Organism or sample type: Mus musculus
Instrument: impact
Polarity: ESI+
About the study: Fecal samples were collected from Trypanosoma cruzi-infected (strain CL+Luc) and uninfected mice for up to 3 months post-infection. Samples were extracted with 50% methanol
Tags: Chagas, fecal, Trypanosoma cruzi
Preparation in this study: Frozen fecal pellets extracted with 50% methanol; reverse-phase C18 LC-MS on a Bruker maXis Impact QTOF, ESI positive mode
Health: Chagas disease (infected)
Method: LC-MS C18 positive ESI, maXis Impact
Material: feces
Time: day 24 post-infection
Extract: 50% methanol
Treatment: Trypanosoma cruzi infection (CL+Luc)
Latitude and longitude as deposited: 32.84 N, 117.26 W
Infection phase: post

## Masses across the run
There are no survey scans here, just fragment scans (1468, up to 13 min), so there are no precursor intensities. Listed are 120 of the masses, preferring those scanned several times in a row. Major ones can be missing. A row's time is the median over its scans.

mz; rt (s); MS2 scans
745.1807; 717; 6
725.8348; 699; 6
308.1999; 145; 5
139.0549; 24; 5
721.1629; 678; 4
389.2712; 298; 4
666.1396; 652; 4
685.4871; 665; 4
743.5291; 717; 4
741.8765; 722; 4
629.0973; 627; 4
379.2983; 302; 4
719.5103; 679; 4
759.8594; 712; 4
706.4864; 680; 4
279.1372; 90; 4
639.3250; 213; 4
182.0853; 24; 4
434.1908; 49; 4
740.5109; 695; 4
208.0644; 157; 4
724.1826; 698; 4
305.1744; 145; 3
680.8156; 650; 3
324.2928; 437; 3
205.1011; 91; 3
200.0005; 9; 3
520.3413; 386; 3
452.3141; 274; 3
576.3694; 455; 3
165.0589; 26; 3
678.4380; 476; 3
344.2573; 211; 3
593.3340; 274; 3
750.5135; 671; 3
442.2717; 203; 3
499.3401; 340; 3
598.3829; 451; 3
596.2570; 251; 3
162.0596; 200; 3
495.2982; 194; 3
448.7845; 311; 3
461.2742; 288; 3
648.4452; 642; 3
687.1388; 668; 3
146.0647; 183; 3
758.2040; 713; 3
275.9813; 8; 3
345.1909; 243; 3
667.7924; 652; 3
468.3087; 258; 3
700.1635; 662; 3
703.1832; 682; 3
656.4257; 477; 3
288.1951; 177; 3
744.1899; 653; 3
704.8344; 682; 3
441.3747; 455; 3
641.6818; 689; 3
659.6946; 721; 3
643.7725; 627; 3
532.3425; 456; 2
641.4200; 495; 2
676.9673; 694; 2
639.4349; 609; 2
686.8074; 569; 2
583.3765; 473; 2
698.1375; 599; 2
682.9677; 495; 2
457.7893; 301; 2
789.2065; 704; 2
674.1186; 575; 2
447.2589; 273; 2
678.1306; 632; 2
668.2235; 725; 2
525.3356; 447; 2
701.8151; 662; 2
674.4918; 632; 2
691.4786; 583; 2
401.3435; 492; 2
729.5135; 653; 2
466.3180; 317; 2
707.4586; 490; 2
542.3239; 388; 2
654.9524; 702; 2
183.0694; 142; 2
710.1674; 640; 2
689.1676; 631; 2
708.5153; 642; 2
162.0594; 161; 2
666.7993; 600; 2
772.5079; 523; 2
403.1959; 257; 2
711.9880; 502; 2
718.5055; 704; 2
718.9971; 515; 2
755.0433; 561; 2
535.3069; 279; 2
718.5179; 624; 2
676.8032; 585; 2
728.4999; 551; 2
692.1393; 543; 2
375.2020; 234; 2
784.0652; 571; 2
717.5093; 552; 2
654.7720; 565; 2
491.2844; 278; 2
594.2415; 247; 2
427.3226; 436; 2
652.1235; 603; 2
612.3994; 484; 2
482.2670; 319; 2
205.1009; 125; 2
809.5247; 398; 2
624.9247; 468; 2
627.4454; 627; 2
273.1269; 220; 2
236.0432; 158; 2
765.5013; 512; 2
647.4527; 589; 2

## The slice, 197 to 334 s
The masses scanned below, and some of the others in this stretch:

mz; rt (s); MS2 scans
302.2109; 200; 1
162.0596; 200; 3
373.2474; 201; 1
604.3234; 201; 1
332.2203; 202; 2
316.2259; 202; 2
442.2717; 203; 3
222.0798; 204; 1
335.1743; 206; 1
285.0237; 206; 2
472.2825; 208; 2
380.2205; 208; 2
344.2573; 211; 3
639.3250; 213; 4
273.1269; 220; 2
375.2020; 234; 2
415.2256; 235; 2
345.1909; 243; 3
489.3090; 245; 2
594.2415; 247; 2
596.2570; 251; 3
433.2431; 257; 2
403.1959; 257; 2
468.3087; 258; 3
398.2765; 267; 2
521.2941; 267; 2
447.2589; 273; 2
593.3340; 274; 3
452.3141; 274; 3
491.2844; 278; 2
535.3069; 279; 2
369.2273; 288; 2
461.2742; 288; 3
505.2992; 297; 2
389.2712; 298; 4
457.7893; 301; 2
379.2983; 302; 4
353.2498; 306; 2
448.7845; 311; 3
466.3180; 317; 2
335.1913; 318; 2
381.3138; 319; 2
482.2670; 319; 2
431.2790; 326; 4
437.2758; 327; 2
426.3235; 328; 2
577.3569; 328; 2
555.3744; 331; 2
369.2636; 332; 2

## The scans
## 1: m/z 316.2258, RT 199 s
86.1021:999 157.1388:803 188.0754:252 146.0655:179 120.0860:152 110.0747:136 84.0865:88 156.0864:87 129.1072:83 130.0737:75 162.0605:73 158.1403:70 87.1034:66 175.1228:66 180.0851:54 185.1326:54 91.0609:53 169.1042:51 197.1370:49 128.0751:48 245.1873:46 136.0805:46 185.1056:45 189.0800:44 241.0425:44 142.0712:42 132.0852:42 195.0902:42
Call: Ion formula probably C15H30N3O4+. Much of the strong signal is not assigned to this ion.

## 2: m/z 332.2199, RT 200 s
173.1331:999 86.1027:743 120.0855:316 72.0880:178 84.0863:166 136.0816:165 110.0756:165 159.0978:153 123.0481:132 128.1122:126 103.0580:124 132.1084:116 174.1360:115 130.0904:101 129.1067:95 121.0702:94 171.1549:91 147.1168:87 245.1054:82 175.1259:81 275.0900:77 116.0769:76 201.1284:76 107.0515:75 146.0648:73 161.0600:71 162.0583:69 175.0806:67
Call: Ion formula probably C15H30N3O5+. Much of the strong signal is not assigned to this ion.

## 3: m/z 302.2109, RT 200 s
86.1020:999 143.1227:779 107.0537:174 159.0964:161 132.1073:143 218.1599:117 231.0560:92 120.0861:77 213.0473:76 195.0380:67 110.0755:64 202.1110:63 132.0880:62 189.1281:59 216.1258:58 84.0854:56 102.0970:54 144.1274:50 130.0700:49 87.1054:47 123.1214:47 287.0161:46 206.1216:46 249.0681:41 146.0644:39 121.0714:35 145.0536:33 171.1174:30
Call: Ion formula probably C14H28N3O4+. Much of the strong signal is not assigned to this ion.

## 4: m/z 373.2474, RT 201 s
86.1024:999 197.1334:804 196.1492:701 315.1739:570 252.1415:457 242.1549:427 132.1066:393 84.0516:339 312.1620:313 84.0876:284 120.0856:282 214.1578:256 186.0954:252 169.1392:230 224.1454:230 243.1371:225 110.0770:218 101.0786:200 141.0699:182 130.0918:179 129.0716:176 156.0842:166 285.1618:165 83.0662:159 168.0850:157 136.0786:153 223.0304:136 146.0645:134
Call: Ion formula probably C17H33N4O5+. Much of the strong signal is not assigned to this ion.

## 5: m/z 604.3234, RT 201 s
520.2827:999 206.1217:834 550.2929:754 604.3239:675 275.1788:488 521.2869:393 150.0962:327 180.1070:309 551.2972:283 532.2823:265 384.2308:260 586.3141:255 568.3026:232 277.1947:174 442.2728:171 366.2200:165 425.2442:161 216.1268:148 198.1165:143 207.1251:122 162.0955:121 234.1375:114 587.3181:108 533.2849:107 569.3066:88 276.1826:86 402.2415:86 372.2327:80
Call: Precursor loses H2O to 586.3141, 2 H2O to 568.3026, 3 H2O to 550.2929, C6H10O5 to 442.2728. Formula candidates: C35H46N3O4S+ 0.12.

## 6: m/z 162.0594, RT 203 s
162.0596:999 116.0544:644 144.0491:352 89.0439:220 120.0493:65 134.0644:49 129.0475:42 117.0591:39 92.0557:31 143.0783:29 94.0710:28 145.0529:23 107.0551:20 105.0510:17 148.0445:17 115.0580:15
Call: Ion formula C6H12NO2S+; adduct and structure open. A better scan would help confirm this. Estimated probability 0.96.
Fragment ions:
- 89.0439 C4H9S+ loss of C2H3NO2
- 116.0544 C5H10NS+ loss of CH2O2
- 120.0493 C4H10NOS+ loss of C2H2O
- 134.0644 C5H12NOS+ loss of CO
- 144.0491 C6H10NOS+ loss of H2O
- 162.0596 C6H12NO2S+ precursor

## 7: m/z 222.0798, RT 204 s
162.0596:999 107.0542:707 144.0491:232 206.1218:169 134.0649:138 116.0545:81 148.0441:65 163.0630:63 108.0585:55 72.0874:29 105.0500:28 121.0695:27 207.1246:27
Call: Likely formula C8H15NO4S ([M+H]+, ion C8H16NO4S+). Estimated probability 0.80.
Fragment ions:
- 107.0542 C4H11OS+
- 116.0545 C5H10NS+
- 134.0649 C5H12NOS+ loss of C3H4O3
- 144.0491 C6H10NOS+ loss of C2H6O3
- 148.0441 C5H10NO2S+ loss of C3H6O2
- 162.0596 C6H12NO2S+ loss of C2H4O2

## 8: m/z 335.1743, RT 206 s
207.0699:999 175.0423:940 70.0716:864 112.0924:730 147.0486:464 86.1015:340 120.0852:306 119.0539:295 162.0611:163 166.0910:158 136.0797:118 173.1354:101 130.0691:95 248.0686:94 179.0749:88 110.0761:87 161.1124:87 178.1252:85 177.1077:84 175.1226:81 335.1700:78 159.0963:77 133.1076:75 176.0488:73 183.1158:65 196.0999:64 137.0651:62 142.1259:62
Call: Ion formula probably C16H23N4O4+. A better scan would help confirm this. Much of the strong signal is not assigned to this ion.

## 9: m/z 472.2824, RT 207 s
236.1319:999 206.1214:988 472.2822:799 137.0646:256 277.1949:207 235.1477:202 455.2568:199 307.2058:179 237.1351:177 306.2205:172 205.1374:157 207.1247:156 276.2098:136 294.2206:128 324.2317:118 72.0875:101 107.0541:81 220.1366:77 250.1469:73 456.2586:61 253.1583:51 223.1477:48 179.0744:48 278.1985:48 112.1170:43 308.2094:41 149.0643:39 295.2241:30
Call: Ion formula probably C26H38N3O5+. Estimated probability 0.64.
Fragment ions:
- 220.1366 C13H18NO2+
- 250.1469 C14H20NO3+
- 276.2098 C16H26N3O+
- 455.2568 C26H35N2O5+ loss of NH3
- 472.2822 C26H38N3O5+ precursor
Candidates for C26H37N3O5 [M+H]+, with the chance of each:
- COc1cc(CCC(=O)NCCCN(CCCCN)C(=O)CCc2ccc(O)cc2)ccc1O (in silico): 7%
- COc1cc(CCC(=O)NCCCCNCCCNC(=O)CCc2ccc(O)cc2)ccc1O (in silico): 3%
- other: 90%

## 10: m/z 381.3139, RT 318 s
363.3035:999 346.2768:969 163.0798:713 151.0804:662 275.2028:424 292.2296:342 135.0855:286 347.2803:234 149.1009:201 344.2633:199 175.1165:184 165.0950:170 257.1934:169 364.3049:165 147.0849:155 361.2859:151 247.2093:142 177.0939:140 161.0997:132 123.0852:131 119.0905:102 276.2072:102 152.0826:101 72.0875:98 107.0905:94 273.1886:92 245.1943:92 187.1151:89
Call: Ion formula probably C22H41N2O3+. A better scan would help confirm this. Much of the strong signal is not assigned to this ion.

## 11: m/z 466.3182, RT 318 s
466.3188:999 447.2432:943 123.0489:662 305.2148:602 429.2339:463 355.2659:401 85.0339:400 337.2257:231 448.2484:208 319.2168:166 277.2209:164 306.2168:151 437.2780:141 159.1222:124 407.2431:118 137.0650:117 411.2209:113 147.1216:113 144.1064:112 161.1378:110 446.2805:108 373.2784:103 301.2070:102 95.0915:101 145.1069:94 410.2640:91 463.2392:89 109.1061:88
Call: Ion formula probably C26H44NO6+. A better scan would help confirm this. Much of the strong signal is not assigned to this ion.

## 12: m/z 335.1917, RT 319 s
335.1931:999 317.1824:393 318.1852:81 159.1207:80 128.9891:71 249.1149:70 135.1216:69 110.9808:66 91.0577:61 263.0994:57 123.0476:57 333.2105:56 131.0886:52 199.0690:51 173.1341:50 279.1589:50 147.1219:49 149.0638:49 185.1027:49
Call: Precursor loses H2O to 317.1824. Small ions: 173.1341 C13H17+.

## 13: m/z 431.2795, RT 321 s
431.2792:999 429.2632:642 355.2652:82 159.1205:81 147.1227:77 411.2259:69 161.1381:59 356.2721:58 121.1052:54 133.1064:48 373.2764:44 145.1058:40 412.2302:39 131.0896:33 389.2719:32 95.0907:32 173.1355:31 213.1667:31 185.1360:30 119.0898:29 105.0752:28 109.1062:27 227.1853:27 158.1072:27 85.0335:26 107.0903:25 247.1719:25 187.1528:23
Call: Ion formula C24H40NaO5+; adduct and structure open.

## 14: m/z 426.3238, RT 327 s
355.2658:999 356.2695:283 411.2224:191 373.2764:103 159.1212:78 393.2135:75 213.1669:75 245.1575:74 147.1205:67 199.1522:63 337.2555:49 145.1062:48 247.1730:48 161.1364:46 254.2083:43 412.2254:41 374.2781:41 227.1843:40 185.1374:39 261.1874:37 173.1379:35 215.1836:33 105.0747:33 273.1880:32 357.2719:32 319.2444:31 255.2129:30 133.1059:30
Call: Likely cholic acid, CC(CCC(=O)O)C1CCC2C3C(O)CC4CC(O)CCC4(C)C3CC(O)C12C or a close isomer (C24H40O5, [M+NH4]+). Estimated probability 0.72. Likely class: Steroids and steroid derivatives. A better scan would help confirm this.
Fragment ions:
- 213.1669 C16H21+
- 337.2555 C24H33O+
- 355.2658 C24H35O2+
- 373.2764 C24H37O3+ loss of 2 H2O + NH3
Candidates for C24H40O5 [M+NH4]+, with the chance of each:
- cholic acid, CC(CCC(=O)O)C1CCC2C3C(O)CC4CC(O)CCC4(C)C3CC(O)C12C: 10%
- 1,3,12-Trihydroxycholan-24-oic acid, CC(CCC(=O)O)C1CCC2C3CCC4CC(O)CC(O)C4(C)C3CC(O)C12C: 5%
- CC(CCC(=O)O)C1CC(O)C2C3CCC4CC(O)CCC4(C)C3C(O)CC12C: 3%
- other: 82%

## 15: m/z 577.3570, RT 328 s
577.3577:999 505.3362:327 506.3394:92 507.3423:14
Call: Likely formula C27H54O11 ([M+Na]+, ion C27H54NaO11+). Estimated probability 0.87. Likely class: Organooxygen compounds. This ion alone may not settle the call.

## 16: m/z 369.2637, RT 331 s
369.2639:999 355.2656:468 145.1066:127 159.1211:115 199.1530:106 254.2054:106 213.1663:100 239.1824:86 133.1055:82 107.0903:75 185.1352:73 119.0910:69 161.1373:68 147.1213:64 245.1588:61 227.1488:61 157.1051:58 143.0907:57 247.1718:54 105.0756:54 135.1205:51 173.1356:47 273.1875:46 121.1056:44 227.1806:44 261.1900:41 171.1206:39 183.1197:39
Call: Ion formula C21H37O5+; adduct and structure open. This ion alone may not settle the call.

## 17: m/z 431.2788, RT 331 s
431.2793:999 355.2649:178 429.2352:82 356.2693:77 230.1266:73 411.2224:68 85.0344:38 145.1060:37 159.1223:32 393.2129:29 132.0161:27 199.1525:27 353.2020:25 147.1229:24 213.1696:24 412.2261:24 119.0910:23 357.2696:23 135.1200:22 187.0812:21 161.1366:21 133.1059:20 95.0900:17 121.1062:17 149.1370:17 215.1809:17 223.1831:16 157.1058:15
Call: Comes out with scan 14, and the two masses fit one molecule, C24H40O5, as [M+NH4]+ there and [M+Na]+ here. That would make the ion C24H40NaO5+.

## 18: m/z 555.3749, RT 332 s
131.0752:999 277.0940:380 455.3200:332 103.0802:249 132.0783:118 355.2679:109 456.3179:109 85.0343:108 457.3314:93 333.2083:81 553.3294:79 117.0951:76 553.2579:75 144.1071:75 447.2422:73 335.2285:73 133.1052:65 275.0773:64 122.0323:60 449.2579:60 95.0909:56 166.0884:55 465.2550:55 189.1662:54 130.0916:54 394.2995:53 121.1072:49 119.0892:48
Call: Elutes with scan 15, and together they fit one molecule, C27H54O11, as [M+Na]+ there and [M+H]+ here. The ion is then C27H55O11+.

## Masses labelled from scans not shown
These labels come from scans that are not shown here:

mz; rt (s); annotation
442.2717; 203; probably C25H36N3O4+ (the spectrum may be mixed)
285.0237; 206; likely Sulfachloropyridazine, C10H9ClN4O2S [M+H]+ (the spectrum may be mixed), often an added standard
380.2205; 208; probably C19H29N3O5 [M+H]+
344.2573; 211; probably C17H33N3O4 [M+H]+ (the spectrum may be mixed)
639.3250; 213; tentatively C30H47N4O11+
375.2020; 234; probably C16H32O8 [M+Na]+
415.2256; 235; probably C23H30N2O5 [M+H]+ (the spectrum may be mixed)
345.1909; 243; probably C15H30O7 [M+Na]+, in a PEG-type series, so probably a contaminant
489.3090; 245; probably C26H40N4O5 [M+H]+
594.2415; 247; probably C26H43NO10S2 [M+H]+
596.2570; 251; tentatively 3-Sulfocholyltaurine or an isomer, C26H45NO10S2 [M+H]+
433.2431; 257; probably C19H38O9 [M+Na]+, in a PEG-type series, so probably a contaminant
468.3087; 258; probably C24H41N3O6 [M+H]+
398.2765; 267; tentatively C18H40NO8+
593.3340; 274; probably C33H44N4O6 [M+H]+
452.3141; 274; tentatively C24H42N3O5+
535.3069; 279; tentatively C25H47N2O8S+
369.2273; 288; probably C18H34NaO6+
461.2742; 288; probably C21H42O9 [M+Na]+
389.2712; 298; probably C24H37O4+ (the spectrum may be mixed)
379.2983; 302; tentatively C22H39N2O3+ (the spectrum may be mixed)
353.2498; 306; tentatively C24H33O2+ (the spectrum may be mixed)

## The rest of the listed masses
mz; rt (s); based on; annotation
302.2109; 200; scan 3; tentatively C14H28N3O4+ (the spectrum may be mixed)
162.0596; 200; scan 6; probably C6H12NO2S+
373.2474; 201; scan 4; tentatively C17H33N4O5+ (the spectrum may be mixed)
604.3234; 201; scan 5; unassigned
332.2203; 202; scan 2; tentatively C15H30N3O5+ (the spectrum may be mixed)
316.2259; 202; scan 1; tentatively C15H30N3O4+ (the spectrum may be mixed)
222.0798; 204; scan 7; probably C8H15NO4S [M+H]+
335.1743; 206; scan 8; tentatively C16H23N4O4+ (the spectrum may be mixed)
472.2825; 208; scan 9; tentatively C26H38N3O5+
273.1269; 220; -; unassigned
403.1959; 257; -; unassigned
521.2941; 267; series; likely an ethoxylated polymer, one of a series 44.026 Da apart in neutral mass
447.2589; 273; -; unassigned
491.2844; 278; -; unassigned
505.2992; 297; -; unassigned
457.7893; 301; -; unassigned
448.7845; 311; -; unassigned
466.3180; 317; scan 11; tentatively C26H44NO6+ (the spectrum may be mixed)
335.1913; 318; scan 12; unassigned
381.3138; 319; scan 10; tentatively C22H41N2O3+ (the spectrum may be mixed)
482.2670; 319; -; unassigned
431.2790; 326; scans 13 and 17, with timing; probably [M+Na]+ of the molecule that gives 426.3235 (likely cholic acid or an isomer)
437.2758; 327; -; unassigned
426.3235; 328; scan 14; likely cholic acid or an isomer, C24H40O5 [M+NH4]+
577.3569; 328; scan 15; probably C27H54O11 [M+Na]+
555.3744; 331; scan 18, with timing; probably [M+H]+ of the molecule that gives 577.3569 (C27H54O11)
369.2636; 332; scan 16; probably C21H37O5+

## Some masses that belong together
- At 328 s, 2 masses probably come from one molecule, likely cholic acid or an isomer (C24H40O5): 426.3235 [M+NH4]+ and 431.2790 [M+Na]+.
- At 328 s, 2 masses probably come from one molecule, C27H54O11: 577.3569 [M+Na]+ and 555.3744 [M+H]+.